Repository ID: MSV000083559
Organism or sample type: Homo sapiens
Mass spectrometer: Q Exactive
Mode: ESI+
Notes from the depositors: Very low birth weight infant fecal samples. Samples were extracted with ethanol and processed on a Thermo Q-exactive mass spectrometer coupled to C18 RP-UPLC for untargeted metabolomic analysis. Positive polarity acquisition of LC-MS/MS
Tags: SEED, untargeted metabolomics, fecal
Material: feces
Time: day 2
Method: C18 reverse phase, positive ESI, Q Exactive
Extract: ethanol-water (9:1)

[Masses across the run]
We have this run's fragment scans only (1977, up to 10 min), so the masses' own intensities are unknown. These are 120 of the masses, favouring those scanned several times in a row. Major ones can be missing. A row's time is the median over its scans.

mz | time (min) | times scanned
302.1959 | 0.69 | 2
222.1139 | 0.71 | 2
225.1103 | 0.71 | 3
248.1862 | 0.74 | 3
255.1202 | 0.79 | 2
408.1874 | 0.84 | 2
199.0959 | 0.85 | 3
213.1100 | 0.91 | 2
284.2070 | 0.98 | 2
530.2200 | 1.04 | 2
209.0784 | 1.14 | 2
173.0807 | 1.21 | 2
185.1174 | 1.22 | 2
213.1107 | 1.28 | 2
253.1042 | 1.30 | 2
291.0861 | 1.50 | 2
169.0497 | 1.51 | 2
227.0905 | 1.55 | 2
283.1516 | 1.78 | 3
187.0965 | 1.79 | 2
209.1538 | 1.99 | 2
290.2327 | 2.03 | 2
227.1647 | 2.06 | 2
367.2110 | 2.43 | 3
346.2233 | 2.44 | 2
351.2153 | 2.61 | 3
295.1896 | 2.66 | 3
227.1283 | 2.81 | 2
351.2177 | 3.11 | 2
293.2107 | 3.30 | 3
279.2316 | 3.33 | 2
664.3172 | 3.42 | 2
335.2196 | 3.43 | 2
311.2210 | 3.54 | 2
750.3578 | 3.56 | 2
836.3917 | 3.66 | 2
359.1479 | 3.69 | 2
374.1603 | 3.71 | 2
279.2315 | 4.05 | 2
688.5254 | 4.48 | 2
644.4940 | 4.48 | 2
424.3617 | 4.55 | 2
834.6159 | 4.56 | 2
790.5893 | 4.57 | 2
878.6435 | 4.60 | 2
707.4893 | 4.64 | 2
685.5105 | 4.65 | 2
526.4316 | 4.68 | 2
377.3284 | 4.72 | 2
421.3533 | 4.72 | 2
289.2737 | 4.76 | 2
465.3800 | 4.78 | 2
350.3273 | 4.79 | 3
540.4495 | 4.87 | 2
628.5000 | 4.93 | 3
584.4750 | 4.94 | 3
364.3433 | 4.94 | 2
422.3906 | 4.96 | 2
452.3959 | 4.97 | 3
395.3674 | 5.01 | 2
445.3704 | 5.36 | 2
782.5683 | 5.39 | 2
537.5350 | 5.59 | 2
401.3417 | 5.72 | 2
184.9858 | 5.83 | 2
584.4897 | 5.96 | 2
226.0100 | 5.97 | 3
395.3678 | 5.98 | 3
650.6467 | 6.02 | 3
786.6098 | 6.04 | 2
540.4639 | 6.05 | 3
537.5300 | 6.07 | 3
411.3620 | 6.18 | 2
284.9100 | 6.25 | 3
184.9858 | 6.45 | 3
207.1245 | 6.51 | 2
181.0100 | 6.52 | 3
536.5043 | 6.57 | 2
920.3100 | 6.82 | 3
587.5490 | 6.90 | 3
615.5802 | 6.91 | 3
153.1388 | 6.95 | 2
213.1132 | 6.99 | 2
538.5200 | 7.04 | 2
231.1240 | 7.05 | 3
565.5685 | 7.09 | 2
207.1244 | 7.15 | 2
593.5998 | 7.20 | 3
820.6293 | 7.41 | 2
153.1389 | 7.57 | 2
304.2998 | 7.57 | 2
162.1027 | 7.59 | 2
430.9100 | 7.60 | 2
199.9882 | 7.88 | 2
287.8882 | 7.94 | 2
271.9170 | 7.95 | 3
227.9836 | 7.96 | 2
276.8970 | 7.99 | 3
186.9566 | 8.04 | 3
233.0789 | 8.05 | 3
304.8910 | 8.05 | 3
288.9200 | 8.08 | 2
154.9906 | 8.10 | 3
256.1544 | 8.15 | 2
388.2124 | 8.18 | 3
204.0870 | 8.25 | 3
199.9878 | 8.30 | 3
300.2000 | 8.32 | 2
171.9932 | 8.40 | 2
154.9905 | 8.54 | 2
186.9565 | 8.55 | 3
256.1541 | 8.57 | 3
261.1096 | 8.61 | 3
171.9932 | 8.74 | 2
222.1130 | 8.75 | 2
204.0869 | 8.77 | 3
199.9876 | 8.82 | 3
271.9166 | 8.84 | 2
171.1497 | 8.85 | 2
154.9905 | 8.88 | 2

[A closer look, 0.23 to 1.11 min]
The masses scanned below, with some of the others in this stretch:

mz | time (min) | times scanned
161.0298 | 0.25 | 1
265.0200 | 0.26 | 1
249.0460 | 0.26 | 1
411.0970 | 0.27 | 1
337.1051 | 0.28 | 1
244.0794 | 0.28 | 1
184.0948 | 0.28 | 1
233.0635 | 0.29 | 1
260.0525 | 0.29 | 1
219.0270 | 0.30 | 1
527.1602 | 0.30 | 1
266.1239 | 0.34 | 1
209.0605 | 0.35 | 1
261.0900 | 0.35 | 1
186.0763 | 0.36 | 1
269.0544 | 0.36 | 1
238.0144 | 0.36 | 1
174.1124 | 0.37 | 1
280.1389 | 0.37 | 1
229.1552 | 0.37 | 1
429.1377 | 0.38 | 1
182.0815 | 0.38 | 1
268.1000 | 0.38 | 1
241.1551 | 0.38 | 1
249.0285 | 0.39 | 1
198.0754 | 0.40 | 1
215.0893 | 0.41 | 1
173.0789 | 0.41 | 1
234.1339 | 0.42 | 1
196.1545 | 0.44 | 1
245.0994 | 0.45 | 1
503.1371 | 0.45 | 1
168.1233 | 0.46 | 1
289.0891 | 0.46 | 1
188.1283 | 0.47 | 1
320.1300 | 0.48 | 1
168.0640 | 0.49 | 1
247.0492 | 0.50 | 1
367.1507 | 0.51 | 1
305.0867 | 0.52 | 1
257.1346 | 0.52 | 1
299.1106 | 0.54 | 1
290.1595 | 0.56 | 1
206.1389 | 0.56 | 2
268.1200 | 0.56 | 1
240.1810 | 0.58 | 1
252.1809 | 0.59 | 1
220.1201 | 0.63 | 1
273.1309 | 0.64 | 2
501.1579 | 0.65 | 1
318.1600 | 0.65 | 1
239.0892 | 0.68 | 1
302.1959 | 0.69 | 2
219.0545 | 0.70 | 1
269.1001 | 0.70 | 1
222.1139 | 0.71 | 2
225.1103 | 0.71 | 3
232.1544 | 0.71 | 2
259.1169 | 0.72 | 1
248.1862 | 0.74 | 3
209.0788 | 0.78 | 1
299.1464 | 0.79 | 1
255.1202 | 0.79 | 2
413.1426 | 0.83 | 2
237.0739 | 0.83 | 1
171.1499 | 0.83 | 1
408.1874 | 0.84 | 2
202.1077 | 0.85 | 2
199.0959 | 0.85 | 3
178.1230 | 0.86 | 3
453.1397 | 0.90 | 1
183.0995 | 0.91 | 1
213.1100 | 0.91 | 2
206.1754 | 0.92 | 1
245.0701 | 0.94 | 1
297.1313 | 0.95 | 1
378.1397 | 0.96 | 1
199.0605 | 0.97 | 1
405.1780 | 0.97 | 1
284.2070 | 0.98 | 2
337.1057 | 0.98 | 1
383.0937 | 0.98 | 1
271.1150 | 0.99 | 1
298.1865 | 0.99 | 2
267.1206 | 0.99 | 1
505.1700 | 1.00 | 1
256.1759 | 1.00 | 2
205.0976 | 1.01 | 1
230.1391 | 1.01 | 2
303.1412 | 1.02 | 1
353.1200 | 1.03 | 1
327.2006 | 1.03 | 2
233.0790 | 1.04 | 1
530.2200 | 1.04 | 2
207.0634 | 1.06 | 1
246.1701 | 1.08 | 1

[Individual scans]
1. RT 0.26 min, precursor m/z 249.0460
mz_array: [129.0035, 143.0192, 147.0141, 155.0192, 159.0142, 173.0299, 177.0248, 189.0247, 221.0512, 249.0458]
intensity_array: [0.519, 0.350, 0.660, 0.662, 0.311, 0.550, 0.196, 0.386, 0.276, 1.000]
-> Mass differences fit CO to 221.0512, C2H4O2 to 189.0247. Tentative formulas, best first: C6H9N4O7+, score 0.15.

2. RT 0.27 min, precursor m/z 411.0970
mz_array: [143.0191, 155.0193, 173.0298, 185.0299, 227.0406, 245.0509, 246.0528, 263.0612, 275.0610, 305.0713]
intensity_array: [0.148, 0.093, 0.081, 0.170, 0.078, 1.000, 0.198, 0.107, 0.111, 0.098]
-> Tentative formulas, best first: C16H19N4O7S+, score 0.25.

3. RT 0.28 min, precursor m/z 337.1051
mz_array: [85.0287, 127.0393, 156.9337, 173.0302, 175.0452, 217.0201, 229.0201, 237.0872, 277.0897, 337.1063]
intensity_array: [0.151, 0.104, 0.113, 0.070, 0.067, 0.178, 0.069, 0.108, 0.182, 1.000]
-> Fragments with one fitting formula: 85.0287 C4H5O2+.

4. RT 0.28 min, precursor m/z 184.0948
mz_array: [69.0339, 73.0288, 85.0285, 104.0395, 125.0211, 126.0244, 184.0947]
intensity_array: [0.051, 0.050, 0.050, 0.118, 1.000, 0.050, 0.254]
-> [M+Na]+ of C7H15NO3, probably Carnitine, C[N+](C)(C)CC(O)CC(=O)O.
Structure candidates, most likely first:
- Carnitine, C[N+](C)(C)CC(O)CC(=O)O as [M+Na]+ 77%
- C[N+](C)(C)C(CO)CC(=O)[O-] as [M+Na]+ (in silico) 3%
- something else 20%
Assigned peaks:
- 184.0947 precursor
- 125.0211 C4H6NaO3+ (C3H9N lost)
- 85.0285 C4H5O2+ acylcarnitine marker
- 73.0288 C3H5O2+
- 69.0339 C4H5O+

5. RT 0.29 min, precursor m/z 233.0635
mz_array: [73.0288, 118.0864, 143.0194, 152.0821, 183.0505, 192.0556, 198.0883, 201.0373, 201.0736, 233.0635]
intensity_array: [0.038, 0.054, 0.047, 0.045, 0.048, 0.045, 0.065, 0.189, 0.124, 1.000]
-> Mass differences fit CH4O to 201.0373. Fragments with one fitting formula: 73.0288 C3H5O2+.

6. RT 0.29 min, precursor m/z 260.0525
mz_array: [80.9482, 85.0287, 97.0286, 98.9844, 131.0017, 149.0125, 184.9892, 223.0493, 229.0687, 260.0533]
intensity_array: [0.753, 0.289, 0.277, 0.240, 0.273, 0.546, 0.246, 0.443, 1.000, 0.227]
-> Ion C6H15NO8P+, likely [M+H]+ of C6H14NO8P; structure open. Some main peaks are unassigned, so the spectrum may be mixed.

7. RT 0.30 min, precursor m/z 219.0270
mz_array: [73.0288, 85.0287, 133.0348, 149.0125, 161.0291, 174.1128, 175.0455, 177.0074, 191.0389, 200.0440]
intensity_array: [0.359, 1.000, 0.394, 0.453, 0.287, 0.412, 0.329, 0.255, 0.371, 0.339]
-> Fragments with one fitting formula: 85.0287 C4H5O2+, 73.0288 C3H5O2+.

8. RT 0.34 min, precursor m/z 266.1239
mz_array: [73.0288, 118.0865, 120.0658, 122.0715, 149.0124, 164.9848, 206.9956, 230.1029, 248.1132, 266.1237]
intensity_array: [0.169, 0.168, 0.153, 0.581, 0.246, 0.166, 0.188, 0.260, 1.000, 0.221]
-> Best ion formula, uncertain: C10H20NO7+.
Structure candidates for C10H19NO7 [M+H]+, most likely first:
- 1-[(3-carboxypropyl)amino]-1-deoxy-fructofuranose, O=C(O)CCCNCC1(O)OC(CO)C(O)C1O 10%
- O=C(O)CCCNC1C(O)OC(CO)C(O)C1O 8%
- something else 82%
Assigned peaks:
- 266.1237 precursor
- 248.1132 C10H18NO6+ (H2O lost)
- 230.1029 C10H16NO5+ (2 H2O lost)
- 120.0658 C4H10NO3+
- 118.0865 C5H12NO2+
- 73.0288 C3H5O2+

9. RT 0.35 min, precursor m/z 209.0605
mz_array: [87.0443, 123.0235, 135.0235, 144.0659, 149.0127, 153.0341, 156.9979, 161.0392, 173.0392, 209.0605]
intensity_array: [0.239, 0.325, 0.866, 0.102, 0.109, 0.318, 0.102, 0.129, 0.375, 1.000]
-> Likely calcium adduct ion: CaC8H13N2O2+.

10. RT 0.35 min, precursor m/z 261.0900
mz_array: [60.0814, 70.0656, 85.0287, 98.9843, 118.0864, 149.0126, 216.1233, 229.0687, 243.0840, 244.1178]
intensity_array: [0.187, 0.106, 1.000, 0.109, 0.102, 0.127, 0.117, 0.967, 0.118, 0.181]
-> Fragments with one fitting formula: 118.0864 C5H12NO2+, 85.0287 C4H5O2+, 70.0656 C4H8N+, 60.0814 C3H10N+.

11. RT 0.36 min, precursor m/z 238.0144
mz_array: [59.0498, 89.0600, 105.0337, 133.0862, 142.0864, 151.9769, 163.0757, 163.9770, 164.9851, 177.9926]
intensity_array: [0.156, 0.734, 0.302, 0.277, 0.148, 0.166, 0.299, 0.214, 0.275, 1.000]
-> Likely iron adduct ion: FeC6H14O6+.

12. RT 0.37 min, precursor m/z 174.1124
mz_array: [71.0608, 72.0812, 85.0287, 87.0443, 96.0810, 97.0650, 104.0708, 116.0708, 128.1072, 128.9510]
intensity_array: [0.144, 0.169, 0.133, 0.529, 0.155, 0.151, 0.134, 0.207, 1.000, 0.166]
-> Ion C8H16NO3+, likely [M+H]+ of C8H15NO3; structure open.
Assigned peaks:
- 128.1072 C7H14NO+ (CH2O2 lost)
- 116.0708 C5H10NO2+ (C3H6O lost)
- 104.0708 C4H10NO2+ (C4H6O lost)
- 97.0650 C6H9O+ (C2H7NO2 lost)
- 96.0810 C6H10N+ (C2H6O3 lost)
- 87.0443 C4H7O2+ (C4H9NO lost)
- 85.0287 C4H5O2+ (C4H11NO lost)
- 72.0812 C4H10N+

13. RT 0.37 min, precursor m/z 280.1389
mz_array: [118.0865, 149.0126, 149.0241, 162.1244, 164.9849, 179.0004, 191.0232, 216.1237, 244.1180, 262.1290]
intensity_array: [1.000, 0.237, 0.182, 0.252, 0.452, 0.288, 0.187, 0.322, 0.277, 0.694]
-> Best ion formula, uncertain: C11H22NO7+.
Structure candidates for C11H21NO7 [M+H]+, most likely first:
- N-(1-deoxy-fructopyranos-1-yl)-valine betaine, CC(C)C(NCC1(O)OCC(O)C(O)C1O)C(=O)O 14%
- N-(1-Deoxy-1-fructosyl)valine, CC(C)C(NCC1(O)OC(CO)C(O)C1O)C(=O)O 14%
- Fructosyl valine, CC(C)C(NC1(CO)OC(CO)C(O)C1O)C(=O)O 8%
- something else 64%
Assigned peaks:
- 262.1290 C11H20NO6+ (H2O lost)
- 244.1180 C11H18NO5+ (2 H2O lost)
- 216.1237 C10H18NO4+ (CH2O2 + H2O lost)
- 149.0241 C8H5O3+
- 118.0865 C5H12NO2+

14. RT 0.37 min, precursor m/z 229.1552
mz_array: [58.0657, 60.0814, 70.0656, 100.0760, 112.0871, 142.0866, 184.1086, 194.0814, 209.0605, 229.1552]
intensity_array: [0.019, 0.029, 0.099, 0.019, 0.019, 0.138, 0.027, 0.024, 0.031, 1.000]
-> [M]+ of C11H21N2O3, probably Tmap, CC(C(=O)N1CCCC1C(=O)[O-])[N+](C)(C)C.
Structure candidates for C11H20N2O3 [M]+, most likely first:
- Tmap, CC(C(=O)N1CCCC1C(=O)[O-])[N+](C)(C)C 76%
- something else 24%
Assigned peaks:
- 229.1552 precursor
- 142.0866 C7H12NO2+ (C4H9NO lost)
- 100.0760 C5H10NO+
- 70.0656 C4H8N+ pyrrolinium (proline/pyrrolidine immonium)
- 60.0814 C3H10N+ protonated trimethylamine
- 58.0657 C3H8N+

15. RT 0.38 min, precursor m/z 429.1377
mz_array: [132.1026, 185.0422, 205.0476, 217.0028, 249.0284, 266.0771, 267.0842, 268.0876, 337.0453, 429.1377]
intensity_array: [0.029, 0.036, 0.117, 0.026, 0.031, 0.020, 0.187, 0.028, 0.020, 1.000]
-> Ion C17H26NaO11+, likely [M+Na]+ of C17H26O11; structure open.
Structure candidates for C17H26O11 [M+Na]+, most likely first:
- COc1cc(C(O)C(O)CO)cc(OC)c1OC1OC(CO)C(O)C(O)C1O 49%
- something else 51%
Assigned peaks:
- 429.1377 precursor
- 267.0842 C11H16NaO6+
- 266.0771 C11H15NaO6+•
- 205.0476 C9H10NaO4+
- 185.0422 C6H10NaO5+

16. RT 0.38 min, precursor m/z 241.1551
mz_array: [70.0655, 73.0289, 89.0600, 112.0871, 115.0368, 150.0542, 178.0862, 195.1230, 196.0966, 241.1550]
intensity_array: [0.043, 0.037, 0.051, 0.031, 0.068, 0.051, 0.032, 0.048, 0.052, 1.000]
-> Best ion formula, uncertain: C12H21N2O3+.
Assigned peaks:
- 241.1550 precursor
- 196.0966 C10H14NO3+ (C2H7N lost)
- 178.0862 C10H12NO2+
- 73.0289 C3H5O2+
- 70.0655 C4H8N+

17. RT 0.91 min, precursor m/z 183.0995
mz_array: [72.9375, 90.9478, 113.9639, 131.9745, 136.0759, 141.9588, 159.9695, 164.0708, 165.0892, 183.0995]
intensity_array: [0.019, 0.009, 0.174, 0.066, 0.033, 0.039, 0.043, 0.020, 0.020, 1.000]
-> Best ion formula, uncertain: C6H11N6O+. A better scan would help confirm this.

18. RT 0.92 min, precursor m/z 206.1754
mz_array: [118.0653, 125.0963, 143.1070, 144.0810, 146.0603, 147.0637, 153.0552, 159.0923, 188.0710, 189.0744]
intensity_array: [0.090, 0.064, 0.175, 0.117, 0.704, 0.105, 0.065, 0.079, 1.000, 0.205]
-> The ion is C10H24NO3+. A better scan would help confirm this. Some main peaks are unassigned, so the spectrum may be mixed.

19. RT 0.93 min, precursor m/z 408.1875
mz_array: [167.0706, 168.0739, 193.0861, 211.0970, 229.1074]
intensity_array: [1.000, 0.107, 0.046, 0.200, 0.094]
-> Tentatively COc1cc(CC(O)CO)cc(OC)c1OC1OC(CO)C(O)C(O)C1O or a related isomer (C17H26O10, [M+NH4]+).
Assigned peaks:
- 229.1074 C11H17O5+
- 211.0970 C11H15O4+
- 193.0861 C11H13O3+
- 167.0706 C9H11O3+

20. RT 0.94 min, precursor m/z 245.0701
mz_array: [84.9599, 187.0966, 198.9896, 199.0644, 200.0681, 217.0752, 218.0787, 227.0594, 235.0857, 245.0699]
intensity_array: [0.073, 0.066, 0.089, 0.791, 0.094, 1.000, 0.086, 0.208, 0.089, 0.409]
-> Likely metal adduct ion.

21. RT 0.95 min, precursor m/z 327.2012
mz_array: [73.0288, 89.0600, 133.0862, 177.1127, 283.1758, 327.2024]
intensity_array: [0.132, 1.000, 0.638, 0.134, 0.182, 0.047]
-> [M+H]+ of C14H30O8; best candidate, uncertain: heptaethylene glycol, OCCOCCOCCOCCOCCOCCOCCO. Class: Organooxygen compounds.
Structure candidates for C14H30O8 [M+H]+, most likely first:
- heptaethylene glycol, OCCOCCOCCOCCOCCOCCOCCO 58%
- something else 42%
Assigned peaks:
- 327.2024 precursor
- 283.1758 C12H27O7+ (C2H4O lost)
- 177.1127 C8H17O4+
- 133.0862 C6H13O3+
- 89.0600 C4H9O2+
- 73.0288 C3H5O2+

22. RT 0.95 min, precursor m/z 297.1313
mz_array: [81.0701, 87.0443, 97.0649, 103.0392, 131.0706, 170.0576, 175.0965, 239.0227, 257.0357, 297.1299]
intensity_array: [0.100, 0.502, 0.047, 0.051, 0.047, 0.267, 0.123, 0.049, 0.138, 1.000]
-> Best ion formula, uncertain: C13H22NaO6+. Another ion of the same compound would help confirm this.
Assigned peaks:
- 297.1299 precursor
- 175.0965 C8H15O4+
- 170.0576 C8H10O4+•
- 131.0706 C6H11O3+
- 103.0392 C4H7O3+
- 97.0649 C6H9O+
- 87.0443 C4H7O2+
- 81.0701 C6H9+

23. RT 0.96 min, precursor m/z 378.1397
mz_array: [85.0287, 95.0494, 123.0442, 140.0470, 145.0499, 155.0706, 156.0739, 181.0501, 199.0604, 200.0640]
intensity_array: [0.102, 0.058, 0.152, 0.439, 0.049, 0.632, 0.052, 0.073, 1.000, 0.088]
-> [M+NH4]+ of C15H20O10: Glucosyringic acid, COc1cc(C(=O)O)cc(OC)c1OC1OC(CO)C(O)C(O)C1O, or an isomer much like it. Class: Tannins.
Structure candidates for C15H20O10 [M+NH4]+, most likely first:
- Glucosyringic acid, COc1cc(C(=O)O)cc(OC)c1OC1OC(CO)C(O)C(O)C1O 40%
- Benzoic acid + 1O, 2MeO, O-Hex, COc1cc(C(=O)OC2OC(CO)C(O)C(O)C2O)cc(OC)c1O 12%
- something else 48%
Assigned peaks:
- 199.0604 C9H11O5+
- 181.0501 C9H9O4+
- 155.0706 C8H11O3+
- 145.0499 C6H9O4+
- 140.0470 C7H8O3+•
- 123.0442 C7H7O2+
- 95.0494 C6H7O+
- 85.0287 C4H5O2+

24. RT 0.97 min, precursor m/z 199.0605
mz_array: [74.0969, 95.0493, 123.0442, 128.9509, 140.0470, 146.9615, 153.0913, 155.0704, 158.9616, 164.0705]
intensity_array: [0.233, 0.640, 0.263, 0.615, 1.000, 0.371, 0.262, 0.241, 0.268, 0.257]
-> Tentatively Syringic acid, COc1cc(C(=O)O)cc(OC)c1O or a related isomer (C9H10O5, [M+H]+).

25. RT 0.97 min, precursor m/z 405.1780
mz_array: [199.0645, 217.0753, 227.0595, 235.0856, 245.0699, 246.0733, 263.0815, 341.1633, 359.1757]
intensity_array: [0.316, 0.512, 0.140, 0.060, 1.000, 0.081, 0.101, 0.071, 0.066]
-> Tentative formulas, best first: C19H25N4O6+, score 0.38.

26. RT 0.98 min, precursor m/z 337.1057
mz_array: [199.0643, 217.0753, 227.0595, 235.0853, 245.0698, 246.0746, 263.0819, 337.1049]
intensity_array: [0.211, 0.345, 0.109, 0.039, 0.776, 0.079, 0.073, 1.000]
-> Best ion formula, uncertain: C18H18NaO5+. A better scan would help confirm this. Some main peaks are unassigned, so the spectrum may be mixed.

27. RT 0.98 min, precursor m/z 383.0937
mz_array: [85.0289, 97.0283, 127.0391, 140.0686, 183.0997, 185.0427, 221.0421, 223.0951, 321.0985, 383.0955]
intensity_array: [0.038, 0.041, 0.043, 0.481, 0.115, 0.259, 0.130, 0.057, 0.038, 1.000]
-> Appears at about the same time as scan 23, and the two masses fit one molecule, C15H20O10, as [M+NH4]+ there and [M+Na]+ here. So this ion is probably C15H20NaO10+.
Assigned peaks:
- 383.0955 precursor
- 223.0951 C10H16NaO4+
- 221.0421 C9H10NaO5+
- 185.0427 C6H10NaO5+
- 183.0997 C8H16NaO3+
- 127.0391 C6H7O3+
- 97.0283 C5H5O2+
- 85.0289 C4H5O2+

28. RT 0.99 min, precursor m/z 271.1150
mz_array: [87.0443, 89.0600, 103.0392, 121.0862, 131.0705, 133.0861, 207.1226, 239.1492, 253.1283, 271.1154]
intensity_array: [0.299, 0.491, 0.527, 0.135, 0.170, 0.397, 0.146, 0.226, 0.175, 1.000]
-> Likely magnesium adduct ion: MgC13H20O3Na+.

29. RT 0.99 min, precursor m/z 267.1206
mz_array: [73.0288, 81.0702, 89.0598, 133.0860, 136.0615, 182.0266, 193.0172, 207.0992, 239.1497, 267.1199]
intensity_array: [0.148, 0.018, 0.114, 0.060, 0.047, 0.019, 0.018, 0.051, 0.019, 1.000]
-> Best ion formula, uncertain: C12H20NaO5+. A better scan would help confirm this.
Assigned peaks:
- 267.1199 precursor
- 207.0992 C10H16NaO3+ (C2H4O2 lost)
- 133.0860 C6H13O3+
- 89.0598 C4H9O2+
- 81.0702 C6H9+
- 73.0288 C3H5O2+

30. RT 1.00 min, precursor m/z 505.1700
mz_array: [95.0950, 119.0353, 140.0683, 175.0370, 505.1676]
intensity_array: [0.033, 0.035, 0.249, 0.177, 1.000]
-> The ion is C23H30NaO11+. A better scan would help confirm this.

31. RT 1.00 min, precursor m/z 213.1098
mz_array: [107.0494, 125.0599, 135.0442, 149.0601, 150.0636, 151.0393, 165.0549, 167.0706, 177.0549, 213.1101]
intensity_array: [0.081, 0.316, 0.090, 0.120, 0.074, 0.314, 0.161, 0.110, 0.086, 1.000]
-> Best ion formula, uncertain: C9H18NaO4+. The call may need more than this one scan.

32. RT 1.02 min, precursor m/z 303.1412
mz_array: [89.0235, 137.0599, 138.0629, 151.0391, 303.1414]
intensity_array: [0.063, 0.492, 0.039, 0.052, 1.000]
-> Best ion formula, uncertain: C12H24NaO7+. Another ion of the same compound would help confirm this.
Assigned peaks:
- 303.1414 precursor
- 151.0391 C8H7O3+
- 137.0599 C8H9O2+
- 89.0235 C3H5O3+

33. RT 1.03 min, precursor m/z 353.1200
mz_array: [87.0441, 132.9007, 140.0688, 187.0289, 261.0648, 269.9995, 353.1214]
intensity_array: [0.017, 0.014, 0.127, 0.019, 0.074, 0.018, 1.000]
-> The ion is C15H22NaO8+. A better scan would help confirm this.

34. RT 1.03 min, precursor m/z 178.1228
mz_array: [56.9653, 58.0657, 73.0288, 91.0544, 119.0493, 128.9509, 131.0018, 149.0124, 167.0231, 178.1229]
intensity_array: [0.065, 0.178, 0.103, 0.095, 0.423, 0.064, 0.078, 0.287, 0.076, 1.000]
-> Tentatively trimethyl(phenacyl)azanium, C[N+](C)(C)CC(=O)c1ccccc1 or a related isomer (C11H16NO, [M]+).
Structure candidates for C11H16NO [M]+, most likely first:
- trimethyl(phenacyl)azanium, C[N+](C)(C)CC(=O)c1ccccc1 50%
- something else 50%
Assigned peaks:
- 178.1229 precursor
- 119.0493 C8H7O+ (C3H9N lost)
- 91.0544 C7H7+ (C4H9NO lost)
- 58.0657 C3H8N+

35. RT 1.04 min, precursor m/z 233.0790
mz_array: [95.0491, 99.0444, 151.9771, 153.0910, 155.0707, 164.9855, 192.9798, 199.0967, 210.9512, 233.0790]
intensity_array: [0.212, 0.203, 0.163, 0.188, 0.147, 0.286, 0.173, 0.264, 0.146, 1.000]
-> Best ion formula, uncertain: C11H14NaO4+. A better scan would help confirm this.

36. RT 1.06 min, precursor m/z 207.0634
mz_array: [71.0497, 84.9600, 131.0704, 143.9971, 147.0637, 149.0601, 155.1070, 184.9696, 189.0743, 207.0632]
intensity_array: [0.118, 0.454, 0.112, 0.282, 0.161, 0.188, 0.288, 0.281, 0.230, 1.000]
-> Best ion formula, uncertain: C9H12NaO4+. Another ion of the same compound would help confirm this.

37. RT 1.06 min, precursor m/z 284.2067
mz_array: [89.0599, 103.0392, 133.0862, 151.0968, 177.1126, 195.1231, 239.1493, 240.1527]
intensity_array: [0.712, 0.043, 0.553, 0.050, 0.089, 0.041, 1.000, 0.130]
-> [M+NH4]+ of C12H26O6; best candidate, uncertain: 3,6,9,12,15-Pentaoxaheptadecan-1-ol, CCOCCOCCOCCOCCOCCO. Class: Organooxygen compounds.
Structure candidates for C12H26O6 [M+NH4]+, most likely first:
- 3,6,9,12,15-Pentaoxaheptadecan-1-ol, CCOCCOCCOCCOCCOCCO 55%
- something else 45%
Assigned peaks:
- 239.1493 C10H23O6+ (C2H7N lost)
- 195.1231 C8H19O5+ (C4H11NO lost)
- 151.0968 C6H15O4+
- 133.0862 C6H13O3+
- 103.0392 C4H7O3+
- 89.0599 C4H9O2+

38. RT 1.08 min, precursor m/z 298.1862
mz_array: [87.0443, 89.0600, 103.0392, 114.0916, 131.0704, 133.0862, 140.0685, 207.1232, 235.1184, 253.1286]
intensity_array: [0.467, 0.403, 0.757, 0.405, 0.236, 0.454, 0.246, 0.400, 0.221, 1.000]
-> Best ion formula, uncertain: C12H28NO7+. A better scan would help confirm this.
Assigned peaks:
- 253.1286 C10H21O7+ (C2H7N lost)
- 235.1184 C10H19O6+
- 207.1232 C9H19O5+ (C3H9NO2 lost)
- 133.0862 C6H13O3+
- 131.0704 C6H11O3+
- 103.0392 C4H7O3+
- 89.0600 C4H9O2+
- 87.0443 C4H7O2+

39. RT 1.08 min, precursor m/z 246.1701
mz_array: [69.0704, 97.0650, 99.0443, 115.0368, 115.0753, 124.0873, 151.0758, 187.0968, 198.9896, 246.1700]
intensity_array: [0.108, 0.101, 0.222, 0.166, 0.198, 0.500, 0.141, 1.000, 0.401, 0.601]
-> Ion C12H24NO4+, likely [M]+ of C12H24NO4; structure open.
Structure candidates for C12H24NO4 [M]+, most likely first:
- 2-(6-carboxyhexanoyloxy)ethyl-trimethylazanium, C[N+](C)(C)CCOC(=O)CCCCCC(=O)O (in silico) 12%
- something else 88%
Assigned peaks:
- 246.1700 precursor
- 187.0968 C9H15O4+ (C3H9N lost)
- 151.0758 C9H11O2+
- 115.0753 C6H11O2+
- 99.0443 C5H7O2+
- 97.0650 C6H9O+
- 69.0704 C5H9+

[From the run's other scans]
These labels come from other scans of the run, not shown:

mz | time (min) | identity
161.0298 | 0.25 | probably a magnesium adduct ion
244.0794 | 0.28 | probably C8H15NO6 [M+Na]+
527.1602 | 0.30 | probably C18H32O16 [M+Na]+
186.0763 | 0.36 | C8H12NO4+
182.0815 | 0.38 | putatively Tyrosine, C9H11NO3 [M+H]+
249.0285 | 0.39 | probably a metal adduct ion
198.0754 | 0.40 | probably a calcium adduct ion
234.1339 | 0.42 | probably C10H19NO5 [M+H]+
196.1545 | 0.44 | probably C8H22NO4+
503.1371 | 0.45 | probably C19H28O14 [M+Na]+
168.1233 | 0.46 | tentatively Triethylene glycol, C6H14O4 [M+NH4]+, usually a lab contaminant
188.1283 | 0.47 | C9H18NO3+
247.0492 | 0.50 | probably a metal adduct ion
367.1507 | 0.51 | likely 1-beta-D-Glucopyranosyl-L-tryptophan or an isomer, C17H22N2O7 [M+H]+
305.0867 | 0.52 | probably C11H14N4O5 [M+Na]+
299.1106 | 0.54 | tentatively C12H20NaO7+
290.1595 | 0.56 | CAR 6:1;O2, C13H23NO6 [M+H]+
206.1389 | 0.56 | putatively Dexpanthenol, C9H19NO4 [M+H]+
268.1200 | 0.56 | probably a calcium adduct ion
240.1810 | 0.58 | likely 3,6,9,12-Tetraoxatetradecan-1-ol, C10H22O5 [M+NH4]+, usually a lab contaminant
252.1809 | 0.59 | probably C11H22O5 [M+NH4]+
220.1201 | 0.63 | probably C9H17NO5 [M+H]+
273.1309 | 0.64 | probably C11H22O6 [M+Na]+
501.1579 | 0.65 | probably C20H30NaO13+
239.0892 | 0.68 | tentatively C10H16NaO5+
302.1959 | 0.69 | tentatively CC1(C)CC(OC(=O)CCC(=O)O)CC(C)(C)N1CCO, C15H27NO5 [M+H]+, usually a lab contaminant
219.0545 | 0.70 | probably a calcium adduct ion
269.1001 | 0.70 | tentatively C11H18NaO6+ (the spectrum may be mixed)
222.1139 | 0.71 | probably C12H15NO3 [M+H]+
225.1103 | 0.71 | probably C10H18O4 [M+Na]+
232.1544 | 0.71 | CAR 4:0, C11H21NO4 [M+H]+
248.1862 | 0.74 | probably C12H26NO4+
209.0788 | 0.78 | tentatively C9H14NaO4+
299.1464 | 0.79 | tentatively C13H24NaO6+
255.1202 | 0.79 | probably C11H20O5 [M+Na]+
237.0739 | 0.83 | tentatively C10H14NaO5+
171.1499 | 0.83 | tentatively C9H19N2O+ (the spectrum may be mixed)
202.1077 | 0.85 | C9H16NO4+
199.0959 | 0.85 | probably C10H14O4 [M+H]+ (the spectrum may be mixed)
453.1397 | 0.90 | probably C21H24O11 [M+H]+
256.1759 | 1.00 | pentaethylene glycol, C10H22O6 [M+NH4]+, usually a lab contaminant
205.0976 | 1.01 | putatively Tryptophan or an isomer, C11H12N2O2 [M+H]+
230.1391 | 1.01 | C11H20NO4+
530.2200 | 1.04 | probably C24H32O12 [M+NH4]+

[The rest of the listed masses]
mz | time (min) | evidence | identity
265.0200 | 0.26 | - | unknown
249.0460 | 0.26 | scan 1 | unknown
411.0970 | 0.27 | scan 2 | unknown
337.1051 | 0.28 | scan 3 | unknown
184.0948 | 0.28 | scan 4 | likely Carnitine, C7H15NO3 [M+Na]+
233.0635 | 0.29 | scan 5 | unknown
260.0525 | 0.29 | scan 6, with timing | probably C6H14NO8P [M+H]+ (the spectrum may be mixed), though it may just be [M+K]+ of the molecule that gives 244.0794 (C8H15NO6)
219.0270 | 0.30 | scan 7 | unknown
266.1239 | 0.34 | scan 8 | tentatively C10H20NO7+
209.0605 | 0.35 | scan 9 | probably a calcium adduct ion
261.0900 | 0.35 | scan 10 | unknown
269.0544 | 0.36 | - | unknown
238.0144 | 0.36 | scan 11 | probably an iron adduct ion
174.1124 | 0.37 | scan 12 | probably C8H15NO3 [M+H]+
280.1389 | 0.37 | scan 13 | tentatively C11H22NO7+
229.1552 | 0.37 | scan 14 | likely Tmap, C11H21N2O3 [M]+
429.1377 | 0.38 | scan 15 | probably C17H26O11 [M+Na]+
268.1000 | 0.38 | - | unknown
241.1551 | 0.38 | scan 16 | tentatively C12H21N2O3+
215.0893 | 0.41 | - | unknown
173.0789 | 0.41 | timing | probably [M+Na]+ of the molecule that gives 168.1233 (tentatively Triethylene glycol), usually a lab contaminant
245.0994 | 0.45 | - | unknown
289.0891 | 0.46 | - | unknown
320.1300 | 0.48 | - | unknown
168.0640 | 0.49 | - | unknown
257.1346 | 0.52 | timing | probably [M+Na]+ of the molecule that gives 252.1809 (C11H22O5)
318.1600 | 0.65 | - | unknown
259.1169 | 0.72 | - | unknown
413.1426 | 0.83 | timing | probably [M+Na]+ of the molecule that gives 408.1874 (tentatively COc1cc(CC(O)CO)cc(OC)c1OC1OC(CO)C(O)C(O)C1O or an isomer)
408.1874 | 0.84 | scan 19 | tentatively COc1cc(CC(O)CO)cc(OC)c1OC1OC(CO)C(O)C(O)C1O or an isomer, C17H26O10 [M+NH4]+
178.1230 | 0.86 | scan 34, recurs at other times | tentatively trimethyl(phenacyl)azanium or an isomer, C11H16NO [M]+ (perhaps background, or a peak's tail)
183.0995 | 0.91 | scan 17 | tentatively C6H11N6O+
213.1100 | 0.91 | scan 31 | tentatively C9H18NaO4+
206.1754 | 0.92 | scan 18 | probably C10H24NO3+ (the spectrum may be mixed)
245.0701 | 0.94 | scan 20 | probably a metal adduct ion
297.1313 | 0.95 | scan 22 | tentatively C13H22NaO6+
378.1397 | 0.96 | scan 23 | Glucosyringic acid or an isomer, C15H20O10 [M+NH4]+
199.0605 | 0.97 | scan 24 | tentatively Syringic acid or an isomer, C9H10O5 [M+H]+
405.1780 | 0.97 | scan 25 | unknown
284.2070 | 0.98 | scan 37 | tentatively 3,6,9,12,15-Pentaoxaheptadecan-1-ol, C12H26O6 [M+NH4]+, usually a lab contaminant
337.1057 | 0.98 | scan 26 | tentatively C18H18NaO5+ (the spectrum may be mixed)
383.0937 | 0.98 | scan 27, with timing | probably [M+Na]+ of the molecule that gives 378.1397 (Glucosyringic acid or an isomer)
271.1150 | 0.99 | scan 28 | probably a magnesium adduct ion
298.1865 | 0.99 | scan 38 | tentatively C12H28NO7+
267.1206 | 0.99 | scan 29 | tentatively C12H20NaO5+
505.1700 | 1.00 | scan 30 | probably C23H30NaO11+
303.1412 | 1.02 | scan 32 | tentatively C12H24NaO7+
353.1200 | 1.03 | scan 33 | probably C15H22NaO8+
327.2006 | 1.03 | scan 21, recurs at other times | tentatively heptaethylene glycol, C14H30O8 [M+H]+, usually a lab contaminant (perhaps background, or a peak's tail)
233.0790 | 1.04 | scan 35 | tentatively C11H14NaO4+
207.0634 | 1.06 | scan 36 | tentatively C9H12NaO4+
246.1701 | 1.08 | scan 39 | probably C12H24NO4 [M]+

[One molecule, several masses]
- At 0.46 min, 2 masses probably come from one molecule, tentatively Triethylene glycol (C6H14O4), usually a lab contaminant: 168.1233 [M+NH4]+ and 173.0789 [M+Na]+.
- At 0.59 min, 2 masses probably come from one molecule, C11H22O5: 252.1809 [M+NH4]+ and 257.1346 [M+Na]+.
- At 0.84 min, 2 masses probably come from one molecule, tentatively COc1cc(CC(O)CO)cc(OC)c1OC1OC(CO)C(O)C(O)C1O or an isomer (C17H26O10): 408.1874 [M+NH4]+ and 413.1426 [M+Na]+.
- At 0.96 min, 2 masses probably come from one molecule, Glucosyringic acid or an isomer (C15H20O10): 378.1397 [M+NH4]+ and 383.0937 [M+Na]+.